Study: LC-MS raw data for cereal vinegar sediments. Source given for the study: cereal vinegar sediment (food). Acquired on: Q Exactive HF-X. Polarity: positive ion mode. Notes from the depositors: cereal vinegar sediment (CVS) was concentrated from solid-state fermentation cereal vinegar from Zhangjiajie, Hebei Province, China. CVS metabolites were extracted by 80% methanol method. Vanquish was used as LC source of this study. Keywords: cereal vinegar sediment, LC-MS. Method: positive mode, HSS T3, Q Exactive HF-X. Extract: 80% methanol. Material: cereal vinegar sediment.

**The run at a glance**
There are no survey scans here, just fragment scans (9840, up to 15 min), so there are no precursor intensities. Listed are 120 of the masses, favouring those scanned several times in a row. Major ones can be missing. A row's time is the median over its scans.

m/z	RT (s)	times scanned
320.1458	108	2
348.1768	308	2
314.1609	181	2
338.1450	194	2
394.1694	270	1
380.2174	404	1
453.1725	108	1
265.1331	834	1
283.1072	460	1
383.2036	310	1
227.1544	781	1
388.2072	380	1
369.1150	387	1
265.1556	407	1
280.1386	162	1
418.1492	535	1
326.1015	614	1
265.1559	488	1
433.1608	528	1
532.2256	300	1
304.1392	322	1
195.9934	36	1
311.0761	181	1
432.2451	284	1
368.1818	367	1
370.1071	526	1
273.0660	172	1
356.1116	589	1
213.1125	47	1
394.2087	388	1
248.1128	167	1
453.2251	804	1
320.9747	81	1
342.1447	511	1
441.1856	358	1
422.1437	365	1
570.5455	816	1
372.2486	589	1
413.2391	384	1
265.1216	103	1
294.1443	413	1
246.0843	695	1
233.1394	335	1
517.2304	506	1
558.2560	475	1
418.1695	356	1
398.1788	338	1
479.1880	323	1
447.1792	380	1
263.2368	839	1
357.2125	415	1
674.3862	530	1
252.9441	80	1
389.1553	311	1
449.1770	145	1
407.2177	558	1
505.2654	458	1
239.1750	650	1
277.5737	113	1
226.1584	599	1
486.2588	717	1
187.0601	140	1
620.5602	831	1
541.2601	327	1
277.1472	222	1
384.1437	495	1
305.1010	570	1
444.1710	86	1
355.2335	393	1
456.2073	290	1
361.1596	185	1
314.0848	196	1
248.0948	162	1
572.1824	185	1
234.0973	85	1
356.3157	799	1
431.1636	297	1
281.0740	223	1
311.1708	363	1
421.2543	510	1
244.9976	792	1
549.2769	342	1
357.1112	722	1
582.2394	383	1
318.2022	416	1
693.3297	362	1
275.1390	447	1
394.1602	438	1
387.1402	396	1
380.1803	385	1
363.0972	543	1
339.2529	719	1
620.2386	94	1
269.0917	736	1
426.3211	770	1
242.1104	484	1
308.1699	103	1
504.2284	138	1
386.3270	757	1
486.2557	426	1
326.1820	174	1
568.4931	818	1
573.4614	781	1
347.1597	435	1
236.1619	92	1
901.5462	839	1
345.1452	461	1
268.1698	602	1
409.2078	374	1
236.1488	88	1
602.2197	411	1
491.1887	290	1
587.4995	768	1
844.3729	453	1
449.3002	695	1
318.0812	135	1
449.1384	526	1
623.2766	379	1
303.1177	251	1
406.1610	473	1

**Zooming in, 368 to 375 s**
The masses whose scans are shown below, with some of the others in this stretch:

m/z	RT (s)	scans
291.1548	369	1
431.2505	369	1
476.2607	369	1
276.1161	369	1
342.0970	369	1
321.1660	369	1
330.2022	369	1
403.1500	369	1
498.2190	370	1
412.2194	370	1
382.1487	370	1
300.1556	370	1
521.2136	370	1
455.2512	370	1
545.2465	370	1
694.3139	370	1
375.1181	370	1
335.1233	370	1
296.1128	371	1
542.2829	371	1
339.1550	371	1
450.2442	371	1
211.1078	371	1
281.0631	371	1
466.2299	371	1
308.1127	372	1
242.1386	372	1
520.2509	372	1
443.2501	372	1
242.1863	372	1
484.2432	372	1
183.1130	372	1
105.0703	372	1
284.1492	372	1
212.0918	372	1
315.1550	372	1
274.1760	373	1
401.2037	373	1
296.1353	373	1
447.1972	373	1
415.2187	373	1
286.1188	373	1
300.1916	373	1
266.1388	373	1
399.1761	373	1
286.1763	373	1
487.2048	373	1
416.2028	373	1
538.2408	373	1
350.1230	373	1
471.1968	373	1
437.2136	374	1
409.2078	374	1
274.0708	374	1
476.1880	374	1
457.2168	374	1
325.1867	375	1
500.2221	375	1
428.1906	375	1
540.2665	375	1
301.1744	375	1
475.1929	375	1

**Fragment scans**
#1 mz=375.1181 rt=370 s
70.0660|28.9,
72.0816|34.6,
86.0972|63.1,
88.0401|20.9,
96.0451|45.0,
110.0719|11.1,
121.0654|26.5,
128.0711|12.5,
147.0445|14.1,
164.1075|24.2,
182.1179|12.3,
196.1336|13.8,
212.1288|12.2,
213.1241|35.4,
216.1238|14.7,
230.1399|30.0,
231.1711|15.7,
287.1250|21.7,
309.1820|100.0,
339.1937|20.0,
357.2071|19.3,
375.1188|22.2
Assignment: Low-mass fragments fit 164.1075 C10H14NO+, 128.0711 C6H10NO2+, 121.0654 C8H9O+, 110.0719 C5H8N3+, 96.0451 C5H6NO+, 88.0401 C3H6NO2+, 86.0972 C5H12N+, 72.0816 C4H10N+, 70.0660 C4H8N+. No formula scored well. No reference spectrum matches.

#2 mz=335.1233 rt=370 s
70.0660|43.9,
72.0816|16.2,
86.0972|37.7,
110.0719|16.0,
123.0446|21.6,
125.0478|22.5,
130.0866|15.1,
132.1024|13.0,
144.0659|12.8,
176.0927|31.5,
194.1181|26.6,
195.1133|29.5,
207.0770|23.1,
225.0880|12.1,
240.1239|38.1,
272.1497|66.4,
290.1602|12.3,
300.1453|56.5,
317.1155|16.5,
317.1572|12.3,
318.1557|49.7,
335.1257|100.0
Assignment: Neutral losses: H2O to 317.1155. Low-mass fragments fit 144.0659 C6H10NO3+, 132.1024 C6H14NO2+, 130.0866 C6H12NO2+, 123.0446 C7H7O2+, 110.0719 C5H8N3+, 86.0972 C5H12N+, 72.0816 C4H10N+, 70.0660 C4H8N+. No formula scored well. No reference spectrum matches.

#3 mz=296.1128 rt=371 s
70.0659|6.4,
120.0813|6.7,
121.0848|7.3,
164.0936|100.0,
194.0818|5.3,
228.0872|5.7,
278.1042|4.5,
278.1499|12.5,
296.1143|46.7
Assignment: Best ion formula, uncertain: C14H18NO6+. Some main peaks are unassigned, so the spectrum may be mixed.

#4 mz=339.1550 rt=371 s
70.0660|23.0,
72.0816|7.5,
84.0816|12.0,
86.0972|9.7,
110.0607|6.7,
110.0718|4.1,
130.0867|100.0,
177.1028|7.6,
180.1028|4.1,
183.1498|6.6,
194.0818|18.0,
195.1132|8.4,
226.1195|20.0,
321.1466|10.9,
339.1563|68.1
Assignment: Composition C16H23N2O6+; not identified further. This scan alone may not settle the call.
Peak assignments:
339.1563 C16H23N2O6+ (precursor)
321.1466 C16H21N2O5+ (loss of H2O)
195.1132 C10H15N2O2+ (loss of C6H8O4)
194.0818 C10H12NO3+ (loss of C6H11NO3)
183.1498 C10H19N2O+ (loss of C6H4O5)
180.1028 C10H14NO2+ (loss of C6H9NO4)
177.1028 C10H13N2O+ (loss of C6H10O5)
130.0867 C6H12NO2+
110.0607 C6H8NO+
86.0972 C5H12N+
84.0816 C5H10N+
72.0816 C4H10N+
70.0660 C4H8N+

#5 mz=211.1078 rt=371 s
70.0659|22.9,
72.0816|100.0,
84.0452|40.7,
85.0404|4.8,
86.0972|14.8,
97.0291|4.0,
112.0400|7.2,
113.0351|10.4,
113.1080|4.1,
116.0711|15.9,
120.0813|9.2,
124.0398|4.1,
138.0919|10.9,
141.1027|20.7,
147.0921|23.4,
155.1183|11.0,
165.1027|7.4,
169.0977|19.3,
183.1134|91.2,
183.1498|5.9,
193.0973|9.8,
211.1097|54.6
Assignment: Composition C10H15N2O3+; not identified further. Class: Carboxylic acids and derivatives.
Peak assignments:
211.1097 C10H15N2O3+ (precursor)
193.0973 C10H13N2O2+ (loss of H2O)
183.1134 C9H15N2O2+ (loss of CO)
169.0977 C8H13N2O2+ (loss of C2H2O)
165.1027 C9H13N2O+ (loss of CH2O2)
155.1183 C8H15N2O+ (loss of C2O2)
147.0921 C9H11N2+ (loss of CH2O2 + H2O)
141.1027 C7H13N2O+ (loss of C3H2O2)
138.0919 C8H12NO+ (loss of C2H3NO2)
124.0398 C6H6NO2+ (loss of C4H9NO)
120.0813 C8H10N+ (loss of C2H5NO3)
116.0711 C5H10NO2+ (loss of C5H5NO)
113.1080 C6H13N2+ (loss of C4H2O3)
113.0351 C4H5N2O2+ (loss of C6H10O)
112.0400 C5H6NO2+ (loss of C5H9NO)
97.0291 C5H5O2+ (loss of C5H10N2O)
86.0972 C5H12N+ (loss of C5H3NO3)
85.0404 C3H5N2O+ (loss of C7H10O2)
84.0452 C4H6NO+ (loss of C6H9NO2)
72.0816 C4H10N+ (loss of C6H5NO3)
70.0659 C4H8N+ (loss of C6H7NO3)

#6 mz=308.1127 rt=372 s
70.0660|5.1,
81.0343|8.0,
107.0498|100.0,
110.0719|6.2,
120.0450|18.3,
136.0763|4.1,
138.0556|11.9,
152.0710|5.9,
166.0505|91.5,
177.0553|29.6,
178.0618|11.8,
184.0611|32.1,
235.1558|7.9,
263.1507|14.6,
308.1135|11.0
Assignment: Best ion formula, uncertain: C15H18NO6+.
Peak assignments:
308.1135 C15H18NO6+ (precursor)
184.0611 C8H10NO4+ (loss of C7H8O2)
177.0553 C10H9O3+ (loss of C5H9NO3)
166.0505 C8H8NO3+ (loss of C7H10O3)
152.0710 C8H10NO2+ (loss of C7H8O4)
138.0556 C7H8NO2+ (loss of C8H10O4)
136.0763 C8H10NO+ (loss of C7H8O5)
120.0450 C7H6NO+ (loss of C8H12O5)
107.0498 C7H7O+
81.0343 C5H5O+
70.0660 C4H8N+

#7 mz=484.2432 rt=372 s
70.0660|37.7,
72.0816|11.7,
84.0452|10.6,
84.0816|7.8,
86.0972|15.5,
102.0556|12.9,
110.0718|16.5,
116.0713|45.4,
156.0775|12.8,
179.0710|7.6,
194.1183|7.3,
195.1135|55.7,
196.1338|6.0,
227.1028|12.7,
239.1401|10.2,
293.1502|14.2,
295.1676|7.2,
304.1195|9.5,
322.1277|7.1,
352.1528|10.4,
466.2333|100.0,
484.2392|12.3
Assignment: Low-mass fragments fit 156.0775 C6H10N3O2+, 116.0713 C5H10NO2+, 110.0718 C5H8N3+, 102.0556 C4H8NO2+, 86.0972 C5H12N+, 84.0816 C5H10N+, 84.0452 C4H6NO+, 72.0816 C4H10N+. No formula scored well. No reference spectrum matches.

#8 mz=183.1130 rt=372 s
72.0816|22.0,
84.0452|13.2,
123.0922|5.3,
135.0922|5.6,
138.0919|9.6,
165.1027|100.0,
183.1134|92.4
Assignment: Composition C9H15N2O2+; not identified further.
Peak assignments:
183.1134 C9H15N2O2+ (precursor)
165.1027 C9H13N2O+ (loss of H2O)
138.0919 C8H12NO+ (loss of CH3NO)
135.0922 C8H11N2+ (loss of CH4O2)
123.0922 C7H11N2+ (loss of C2H4O2)
84.0452 C4H6NO+ (loss of C5H9NO)
72.0816 C4H10N+ (loss of C5H5NO2)

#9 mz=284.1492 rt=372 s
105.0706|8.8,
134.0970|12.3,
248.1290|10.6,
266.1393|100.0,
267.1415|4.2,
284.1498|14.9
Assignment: C14H22NO5+; most likely C14H21NO5 as [M+H]+. No structure assigned.
Possible structures for C14H21NO5 [M+H]+ (probability):
3,4,5,6-tetrahydroxy-2-(2-phenylethylamino)hexanal, O=CC(NCCc1ccccc1)C(O)C(O)C(O)CO (0.14)
OCC1OC(O)(CNCCc2ccccc2)C(O)C1O (in silico) (0.05)
OC1COC(O)(CNCCc2ccccc2)C(O)C1O (in silico) (0.05)
OCC1(O)OC(CNCCc2ccccc2)C(O)C1O (0.03)
other (0.73)
Peak assignments:
284.1498 C14H22NO5+ (precursor)
266.1393 C14H20NO4+ (loss of H2O)
248.1290 C14H18NO3+ (loss of 2 H2O)
134.0970 C9H12N+ (loss of C5H10O5)
105.0706 C8H9+ (loss of C6H13NO5)

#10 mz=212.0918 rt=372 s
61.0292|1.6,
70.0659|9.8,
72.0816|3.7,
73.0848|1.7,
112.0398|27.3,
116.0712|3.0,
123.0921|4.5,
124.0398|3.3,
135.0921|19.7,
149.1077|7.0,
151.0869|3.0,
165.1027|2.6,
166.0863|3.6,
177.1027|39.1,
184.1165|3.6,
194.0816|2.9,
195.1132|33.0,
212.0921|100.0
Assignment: Composition C10H14NO4+; not identified further. May be an in-source fragment.

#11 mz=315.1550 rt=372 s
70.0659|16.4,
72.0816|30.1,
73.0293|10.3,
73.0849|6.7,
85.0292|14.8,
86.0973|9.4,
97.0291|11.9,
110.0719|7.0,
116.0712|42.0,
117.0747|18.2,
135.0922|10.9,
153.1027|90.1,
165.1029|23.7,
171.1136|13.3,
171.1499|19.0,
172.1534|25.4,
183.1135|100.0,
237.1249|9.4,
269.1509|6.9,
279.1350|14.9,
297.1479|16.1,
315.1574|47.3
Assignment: C14H23N2O6+; most likely C14H22N2O6 as [M+H]+. No structure assigned.
Peak assignments:
315.1574 C14H23N2O6+ (precursor)
279.1350 C14H19N2O4+ (loss of 2 H2O)
269.1509 C13H21N2O4+ (loss of CH2O2)
237.1249 C12H17N2O3+ (loss of C2H6O3)
183.1135 C9H15N2O2+ (loss of C5H8O4)
171.1499 C9H19N2O+ (loss of C5H4O5)
171.1136 C8H15N2O2+ (loss of C6H8O4)
165.1029 C9H13N2O+ (loss of C5H10O5)
153.1027 C8H13N2O+ (loss of C6H10O5)
135.0922 C8H11N2+ (loss of C6H12O6)
116.0712 C5H10NO2+ (loss of C9H13NO4)
97.0291 C5H5O2+
86.0973 C5H12N+
85.0292 C4H5O2+
73.0293 C3H5O2+
72.0816 C4H10N+
70.0659 C4H8N+

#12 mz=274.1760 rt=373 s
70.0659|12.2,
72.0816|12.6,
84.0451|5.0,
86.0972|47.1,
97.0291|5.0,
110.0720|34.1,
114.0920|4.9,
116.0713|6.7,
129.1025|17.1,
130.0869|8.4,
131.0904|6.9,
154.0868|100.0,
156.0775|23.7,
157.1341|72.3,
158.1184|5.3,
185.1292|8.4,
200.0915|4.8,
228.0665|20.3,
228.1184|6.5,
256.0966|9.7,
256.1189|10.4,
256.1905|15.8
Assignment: C12H24N3O4+; most likely C12H23N3O4 as [M+H]+. No structure assigned.
Peak assignments:
185.1292 C9H17N2O2+ (loss of C3H7NO2)
158.1184 C8H16NO2+ (loss of C4H8N2O2)
157.1341 C8H17N2O+ (loss of C4H7NO3)
156.0775 C6H10N3O2+ (loss of C6H14O2)
154.0868 C8H12NO2+ (loss of C4H12N2O2)
130.0869 C6H12NO2+ (loss of C6H12N2O2)
129.1025 C6H13N2O+ (loss of C6H11NO3)
116.0713 C5H10NO2+ (loss of C7H14N2O2)
114.0920 C6H12NO+ (loss of C6H12N2O3)
110.0720 C5H8N3+ (loss of C7H16O4)
97.0291 C5H5O2+ (loss of C7H19N3O2)
86.0972 C5H12N+ (loss of C7H12N2O4)
84.0451 C4H6NO+ (loss of C8H18N2O3)
72.0816 C4H10N+
70.0659 C4H8N+

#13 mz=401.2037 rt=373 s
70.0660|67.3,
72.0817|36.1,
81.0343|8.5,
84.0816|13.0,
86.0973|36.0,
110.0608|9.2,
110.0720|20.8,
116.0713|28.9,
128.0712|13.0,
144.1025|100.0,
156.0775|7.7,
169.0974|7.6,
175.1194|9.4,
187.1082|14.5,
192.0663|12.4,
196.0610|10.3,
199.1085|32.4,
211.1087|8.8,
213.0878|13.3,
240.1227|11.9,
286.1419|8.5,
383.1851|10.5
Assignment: Low-mass fragments fit 156.0775 C6H10N3O2+, 144.1025 C7H14NO2+, 128.0712 C6H10NO2+, 116.0713 C5H10NO2+, 110.0720 C5H8N3+, 110.0608 C6H8NO+, 86.0973 C5H12N+, 84.0816 C5H10N+, 81.0343 C5H5O+. No formula scored well. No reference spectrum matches.

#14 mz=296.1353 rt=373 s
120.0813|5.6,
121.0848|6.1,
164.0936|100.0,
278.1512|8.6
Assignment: C12H18N5O4+; most likely C12H17N5O4 as [M+H]+. No structure assigned.
Possible structures for C12H17N5O4 [M+H]+ (probability):
N6,N6-Dimethyladenosine, CN(C)c1ncnc2c1ncn2C1OC(CO)C(O)C1O (0.11)
n6-ethyladenosine, CCNc1ncnc2c1ncn2C1OC(CO)C(O)C1O (0.07)
other (0.82)
Peak assignments:
164.0936 C7H10N5+ (loss of C5H8O4)
120.0813 C8H10N+ (loss of C4H8N4O4)

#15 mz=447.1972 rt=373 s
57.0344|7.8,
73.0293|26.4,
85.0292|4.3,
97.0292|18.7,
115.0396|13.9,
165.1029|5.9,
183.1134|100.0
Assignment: Best ion formula, uncertain: C19H31N2O10+.
Peak assignments:
183.1134 C9H15N2O2+
165.1029 C9H13N2O+
115.0396 C5H7O3+
97.0292 C5H5O2+
85.0292 C4H5O2+
73.0293 C3H5O2+
57.0344 C3H5O+

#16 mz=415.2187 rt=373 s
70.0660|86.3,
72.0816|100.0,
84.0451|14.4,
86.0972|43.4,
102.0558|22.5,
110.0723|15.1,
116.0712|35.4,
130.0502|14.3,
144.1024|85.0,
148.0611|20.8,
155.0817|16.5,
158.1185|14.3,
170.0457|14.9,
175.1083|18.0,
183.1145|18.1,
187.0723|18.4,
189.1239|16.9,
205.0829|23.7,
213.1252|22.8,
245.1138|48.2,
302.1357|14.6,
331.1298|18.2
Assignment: C18H31N4O7+; most likely C18H30N4O7 as [M+H]+. No structure assigned.
Peak assignments:
302.1357 C12H20N3O6+ (loss of C6H11NO)
245.1138 C10H17N2O5+ (loss of C8H14N2O2)
213.1252 C10H17N2O3+
205.0829 C7H13N2O5+
189.1239 C8H17N2O3+
187.0723 C7H11N2O4+
183.1145 C9H15N2O2+
175.1083 C7H15N2O3+
170.0457 C7H8NO4+
158.1185 C8H16NO2+
155.0817 C7H11N2O2+
148.0611 C5H10NO4+
144.1024 C7H14NO2+
130.0502 C5H8NO3+
116.0712 C5H10NO2+
110.0723 C5H8N3+
102.0558 C4H8NO2+
86.0972 C5H12N+
84.0451 C4H6NO+
72.0816 C4H10N+
70.0660 C4H8N+

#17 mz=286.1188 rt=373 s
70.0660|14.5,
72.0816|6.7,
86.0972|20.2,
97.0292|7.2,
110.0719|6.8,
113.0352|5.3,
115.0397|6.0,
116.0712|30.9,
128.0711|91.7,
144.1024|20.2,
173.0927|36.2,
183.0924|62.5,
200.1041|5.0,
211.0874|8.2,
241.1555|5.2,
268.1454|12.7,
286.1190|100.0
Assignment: Formula candidates: C15H16N3O3+ 0.79. The first would be C15H15N3O3 as [M+H]+. If C15H16N3O3+: fragments: 211.0874 C13H11N2O+, 183.0924 C12H11N2+, 128.0711 C6H10NO2+, 116.0712 C5H10NO2+, 115.0397 C5H7O3+, 113.0352 C4H5N2O2+, 110.0719 C5H8N3+, 97.0292 C5H5O2+, 72.0816 C4H10N+, 70.0660 C4H8N+. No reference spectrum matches.

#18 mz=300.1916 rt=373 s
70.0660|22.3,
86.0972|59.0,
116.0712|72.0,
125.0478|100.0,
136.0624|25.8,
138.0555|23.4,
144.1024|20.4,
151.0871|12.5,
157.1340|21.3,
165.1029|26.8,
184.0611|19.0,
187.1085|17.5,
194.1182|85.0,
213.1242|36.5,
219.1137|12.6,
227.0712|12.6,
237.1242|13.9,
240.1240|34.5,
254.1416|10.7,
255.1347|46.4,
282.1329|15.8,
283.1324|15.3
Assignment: C14H26N3O4+; most likely C14H25N3O4 as [M+H]+. No structure assigned.
Peak assignments:
255.1347 C12H19N2O4+ (loss of C2H7N)
240.1240 C12H18NO4+ (loss of C2H8N2)
237.1242 C12H17N2O3+
219.1137 C12H15N2O2+
213.1242 C10H17N2O3+ (loss of C4H9NO)
194.1182 C11H16NO2+ (loss of C3H10N2O2)
187.1085 C8H15N2O3+ (loss of C6H11NO)
184.0611 C8H10NO4+ (loss of C6H16N2)
165.1029 C9H13N2O+ (loss of C5H13NO3)
157.1340 C8H17N2O+ (loss of C6H9NO3)
151.0871 C8H11N2O+ (loss of C6H15NO3)
144.1024 C7H14NO2+ (loss of C7H12N2O2)
138.0555 C7H8NO2+ (loss of C7H18N2O2)
125.0478 C6H7NO2+•
116.0712 C5H10NO2+ (loss of C9H16N2O2)
86.0972 C5H12N+
70.0660 C4H8N+

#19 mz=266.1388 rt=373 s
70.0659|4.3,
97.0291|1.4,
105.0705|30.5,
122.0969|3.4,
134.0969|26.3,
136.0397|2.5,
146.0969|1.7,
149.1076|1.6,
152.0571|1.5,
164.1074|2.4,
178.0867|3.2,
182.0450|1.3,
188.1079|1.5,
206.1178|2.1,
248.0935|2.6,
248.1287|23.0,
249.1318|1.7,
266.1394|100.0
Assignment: Composition C14H20NO4+; not identified further.
Peak assignments:
266.1394 C14H20NO4+ (precursor)
248.1287 C14H18NO3+ (loss of H2O)
206.1178 C12H16NO2+ (loss of C2H4O2)
188.1079 C12H14NO+ (loss of C2H6O3)
182.0450 C8H8NO4+ (loss of C6H12)
178.0867 C10H12NO2+ (loss of C4H8O2)
164.1074 C10H14NO+ (loss of C4H6O3)
146.0969 C10H12N+ (loss of C4H8O4)
136.0397 C7H6NO2+ (loss of C7H14O2)
134.0969 C9H12N+ (loss of C5H8O4)
122.0969 C8H12N+ (loss of C6H8O4)
105.0705 C8H9+ (loss of C6H11NO4)
97.0291 C5H5O2+ (loss of C9H15NO2)
70.0659 C4H8N+ (loss of C10H12O4)

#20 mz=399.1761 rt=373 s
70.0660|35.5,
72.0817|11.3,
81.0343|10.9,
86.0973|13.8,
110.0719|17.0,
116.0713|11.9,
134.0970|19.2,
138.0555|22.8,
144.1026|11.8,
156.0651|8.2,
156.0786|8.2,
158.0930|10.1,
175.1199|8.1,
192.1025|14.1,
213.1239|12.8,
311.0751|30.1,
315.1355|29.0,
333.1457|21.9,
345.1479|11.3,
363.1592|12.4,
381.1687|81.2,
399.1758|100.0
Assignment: Composition C18H27N2O8+; not identified further. Another ion of the same compound would help confirm this.
Peak assignments:
399.1758 C18H27N2O8+ (precursor)
381.1687 C18H25N2O7+ (loss of H2O)
333.1457 C17H21N2O5+
315.1355 C17H19N2O4+
213.1239 C10H17N2O3+ (loss of C8H10O5)
192.1025 C11H14NO2+
144.1026 C7H14NO2+
138.0555 C7H8NO2+
134.0970 C9H12N+
116.0713 C5H10NO2+
86.0973 C5H12N+
81.0343 C5H5O+
72.0817 C4H10N+
70.0660 C4H8N+

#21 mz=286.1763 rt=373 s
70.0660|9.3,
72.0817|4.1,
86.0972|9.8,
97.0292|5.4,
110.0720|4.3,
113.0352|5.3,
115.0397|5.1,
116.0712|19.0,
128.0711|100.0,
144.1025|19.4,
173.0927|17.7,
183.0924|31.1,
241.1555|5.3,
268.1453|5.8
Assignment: C13H24N3O4+; most likely C13H23N3O4 as [M+H]+. No structure assigned.
Peak assignments:
241.1555 C12H21N2O3+ (loss of CH3NO)
183.0924 C12H11N2+
173.0927 C7H13N2O3+ (loss of C6H11NO)
144.1025 C7H14NO2+ (loss of C6H10N2O2)
128.0711 C6H10NO2+ (loss of C7H14N2O2)
116.0712 C5H10NO2+ (loss of C8H14N2O2)
115.0397 C5H7O3+ (loss of C8H17N3O)
113.0352 C4H5N2O2+ (loss of C9H19NO2)
110.0720 C5H8N3+ (loss of C8H16O4)
97.0292 C5H5O2+ (loss of C8H19N3O2)
86.0972 C5H12N+
72.0817 C4H10N+
70.0660 C4H8N+

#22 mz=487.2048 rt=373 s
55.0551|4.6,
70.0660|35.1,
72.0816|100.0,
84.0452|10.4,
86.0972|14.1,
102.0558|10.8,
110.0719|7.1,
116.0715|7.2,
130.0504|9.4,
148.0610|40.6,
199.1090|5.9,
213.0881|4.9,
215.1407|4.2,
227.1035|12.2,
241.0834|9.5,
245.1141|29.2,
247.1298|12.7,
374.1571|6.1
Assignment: Low-mass fragments fit 148.0610 C5H10NO4+, 130.0504 C5H8NO3+, 116.0715 C5H10NO2+, 110.0719 C5H8N3+, 102.0558 C4H8NO2+, 86.0972 C5H12N+, 84.0452 C4H6NO+, 72.0816 C4H10N+, 70.0660 C4H8N+. Formula candidates: C23H32N2NaO8+ 0.18. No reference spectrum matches.

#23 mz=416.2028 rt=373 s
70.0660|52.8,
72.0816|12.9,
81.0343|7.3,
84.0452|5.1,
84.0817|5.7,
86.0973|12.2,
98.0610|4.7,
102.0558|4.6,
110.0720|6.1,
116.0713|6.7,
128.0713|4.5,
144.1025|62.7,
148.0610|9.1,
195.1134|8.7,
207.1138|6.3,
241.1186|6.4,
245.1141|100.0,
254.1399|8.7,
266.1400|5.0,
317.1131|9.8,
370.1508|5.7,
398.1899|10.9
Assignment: C18H30N3O8+; most likely C18H29N3O8 as [M+H]+. No structure assigned.
Peak assignments:
370.1508 C17H24NO8+ (loss of CH6N2)
266.1400 C14H20NO4+ (loss of C4H10N2O4)
254.1399 C13H20NO4+ (loss of C5H10N2O4)
245.1141 C10H17N2O5+ (loss of C8H13NO3)
241.1186 C11H17N2O4+ (loss of C7H13NO4)
207.1138 C11H15N2O2+
195.1134 C10H15N2O2+
148.0610 C5H10NO4+
144.1025 C7H14NO2+
128.0713 C6H10NO2+
116.0713 C5H10NO2+
110.0720 C5H8N3+
102.0558 C4H8NO2+
98.0610 C5H8NO+
86.0973 C5H12N+
84.0817 C5H10N+
84.0452 C4H6NO+
81.0343 C5H5O+
72.0816 C4H10N+
70.0660 C4H8N+

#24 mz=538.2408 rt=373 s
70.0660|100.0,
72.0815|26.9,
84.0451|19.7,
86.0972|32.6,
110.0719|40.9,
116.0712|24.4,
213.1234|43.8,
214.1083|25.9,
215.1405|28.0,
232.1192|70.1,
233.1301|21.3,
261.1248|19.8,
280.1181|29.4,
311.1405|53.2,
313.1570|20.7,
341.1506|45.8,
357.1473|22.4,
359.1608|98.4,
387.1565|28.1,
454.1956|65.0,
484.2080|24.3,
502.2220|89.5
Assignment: C25H36N3O10+; most likely C25H35N3O10 as [M+H]+. No structure assigned. This scan alone may not settle the call.
Peak assignments:
502.2220 C25H32N3O8+ (loss of 2 H2O)
484.2080 C22H32N2O10+•
454.1956 C21H30N2O9+•
387.1565 C20H23N2O6+ (loss of C5H13NO4)
359.1608 C19H23N2O5+ (loss of C6H13NO5)
357.1473 C19H21N2O5+ (loss of C6H15NO5)
341.1506 C19H21N2O4+ (loss of C6H15NO6)
313.1570 C18H21N2O3+
311.1405 C18H19N2O3+
261.1248 C14H17N2O3+
233.1301 C13H17N2O2+
232.1192 C10H18NO5+
215.1405 C10H19N2O3+
214.1083 C10H16NO4+
116.0712 C5H10NO2+
110.0719 C5H8N3+
86.0972 C5H12N+
84.0451 C4H6NO+
72.0815 C4H10N+
70.0660 C4H8N+

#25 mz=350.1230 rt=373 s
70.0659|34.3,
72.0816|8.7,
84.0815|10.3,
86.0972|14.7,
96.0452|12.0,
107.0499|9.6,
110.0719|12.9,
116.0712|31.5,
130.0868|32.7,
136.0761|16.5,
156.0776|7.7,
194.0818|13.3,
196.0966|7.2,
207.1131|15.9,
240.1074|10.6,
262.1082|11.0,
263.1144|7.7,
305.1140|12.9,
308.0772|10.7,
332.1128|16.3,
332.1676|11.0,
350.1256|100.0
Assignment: C17H20NO7+; most likely C17H19NO7 as [M+H]+. No structure assigned.
Peak assignments:
350.1256 C17H20NO7+ (precursor)
308.0772 C14H14NO7+ (loss of C3H6)
262.1082 C14H16NO4+ (loss of C3H4O3)
194.0818 C10H12NO3+ (loss of C7H8O4)
136.0761 C8H10NO+
130.0868 C6H12NO2+
116.0712 C5H10NO2+
107.0499 C7H7O+
96.0452 C5H6NO+
86.0972 C5H12N+
84.0815 C5H10N+
72.0816 C4H10N+
70.0659 C4H8N+

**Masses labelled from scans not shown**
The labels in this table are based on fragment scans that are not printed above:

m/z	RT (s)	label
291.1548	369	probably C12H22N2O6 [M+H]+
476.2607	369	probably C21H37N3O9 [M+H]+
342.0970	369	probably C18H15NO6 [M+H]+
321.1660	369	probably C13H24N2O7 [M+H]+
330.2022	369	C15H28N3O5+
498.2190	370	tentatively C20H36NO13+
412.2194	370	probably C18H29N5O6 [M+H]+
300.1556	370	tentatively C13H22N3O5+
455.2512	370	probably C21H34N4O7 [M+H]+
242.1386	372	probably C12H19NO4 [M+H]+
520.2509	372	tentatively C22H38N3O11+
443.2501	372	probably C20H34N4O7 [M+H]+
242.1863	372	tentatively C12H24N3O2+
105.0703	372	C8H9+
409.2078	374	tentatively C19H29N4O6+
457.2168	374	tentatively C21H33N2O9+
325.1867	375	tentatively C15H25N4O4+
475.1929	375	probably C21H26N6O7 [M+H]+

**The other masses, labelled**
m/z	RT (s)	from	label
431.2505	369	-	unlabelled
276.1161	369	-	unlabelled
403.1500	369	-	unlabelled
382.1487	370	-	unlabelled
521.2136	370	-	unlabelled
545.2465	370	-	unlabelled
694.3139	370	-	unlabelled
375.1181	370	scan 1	unlabelled
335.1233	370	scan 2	unlabelled
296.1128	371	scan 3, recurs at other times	tentatively C14H18NO6+ (the spectrum may be mixed) (perhaps background, or a peak's tail)
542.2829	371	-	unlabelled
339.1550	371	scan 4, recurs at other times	probably C16H23N2O6+ (perhaps background, or a peak's tail)
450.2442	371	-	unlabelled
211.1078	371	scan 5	C10H15N2O3+
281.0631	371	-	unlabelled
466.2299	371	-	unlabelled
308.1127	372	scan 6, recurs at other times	tentatively C15H18NO6+ (perhaps background, or a peak's tail)
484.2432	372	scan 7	unlabelled
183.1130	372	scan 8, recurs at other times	C9H15N2O2+ (perhaps background, or a peak's tail)
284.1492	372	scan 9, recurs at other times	probably C14H21NO5 [M+H]+ (perhaps background, or a peak's tail)
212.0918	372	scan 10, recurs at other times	probably C10H14NO4+ (perhaps background, or a peak's tail)
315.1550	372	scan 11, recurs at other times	probably C14H22N2O6 [M+H]+ (perhaps background, or a peak's tail)
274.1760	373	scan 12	probably C12H23N3O4 [M+H]+
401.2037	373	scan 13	unlabelled
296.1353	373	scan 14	probably C12H17N5O4 [M+H]+
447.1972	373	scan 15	tentatively C19H31N2O10+
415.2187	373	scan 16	probably C18H30N4O7 [M+H]+
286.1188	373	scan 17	unlabelled
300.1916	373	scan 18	probably C14H25N3O4 [M+H]+
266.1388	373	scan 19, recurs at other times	C14H20NO4+ (perhaps background, or a peak's tail)
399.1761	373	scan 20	probably C18H27N2O8+
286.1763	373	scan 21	probably C13H23N3O4 [M+H]+
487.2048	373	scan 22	unlabelled
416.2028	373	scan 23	probably C18H29N3O8 [M+H]+
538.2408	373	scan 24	probably C25H35N3O10 [M+H]+
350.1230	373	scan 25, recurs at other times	probably C17H19NO7 [M+H]+ (perhaps background, or a peak's tail)
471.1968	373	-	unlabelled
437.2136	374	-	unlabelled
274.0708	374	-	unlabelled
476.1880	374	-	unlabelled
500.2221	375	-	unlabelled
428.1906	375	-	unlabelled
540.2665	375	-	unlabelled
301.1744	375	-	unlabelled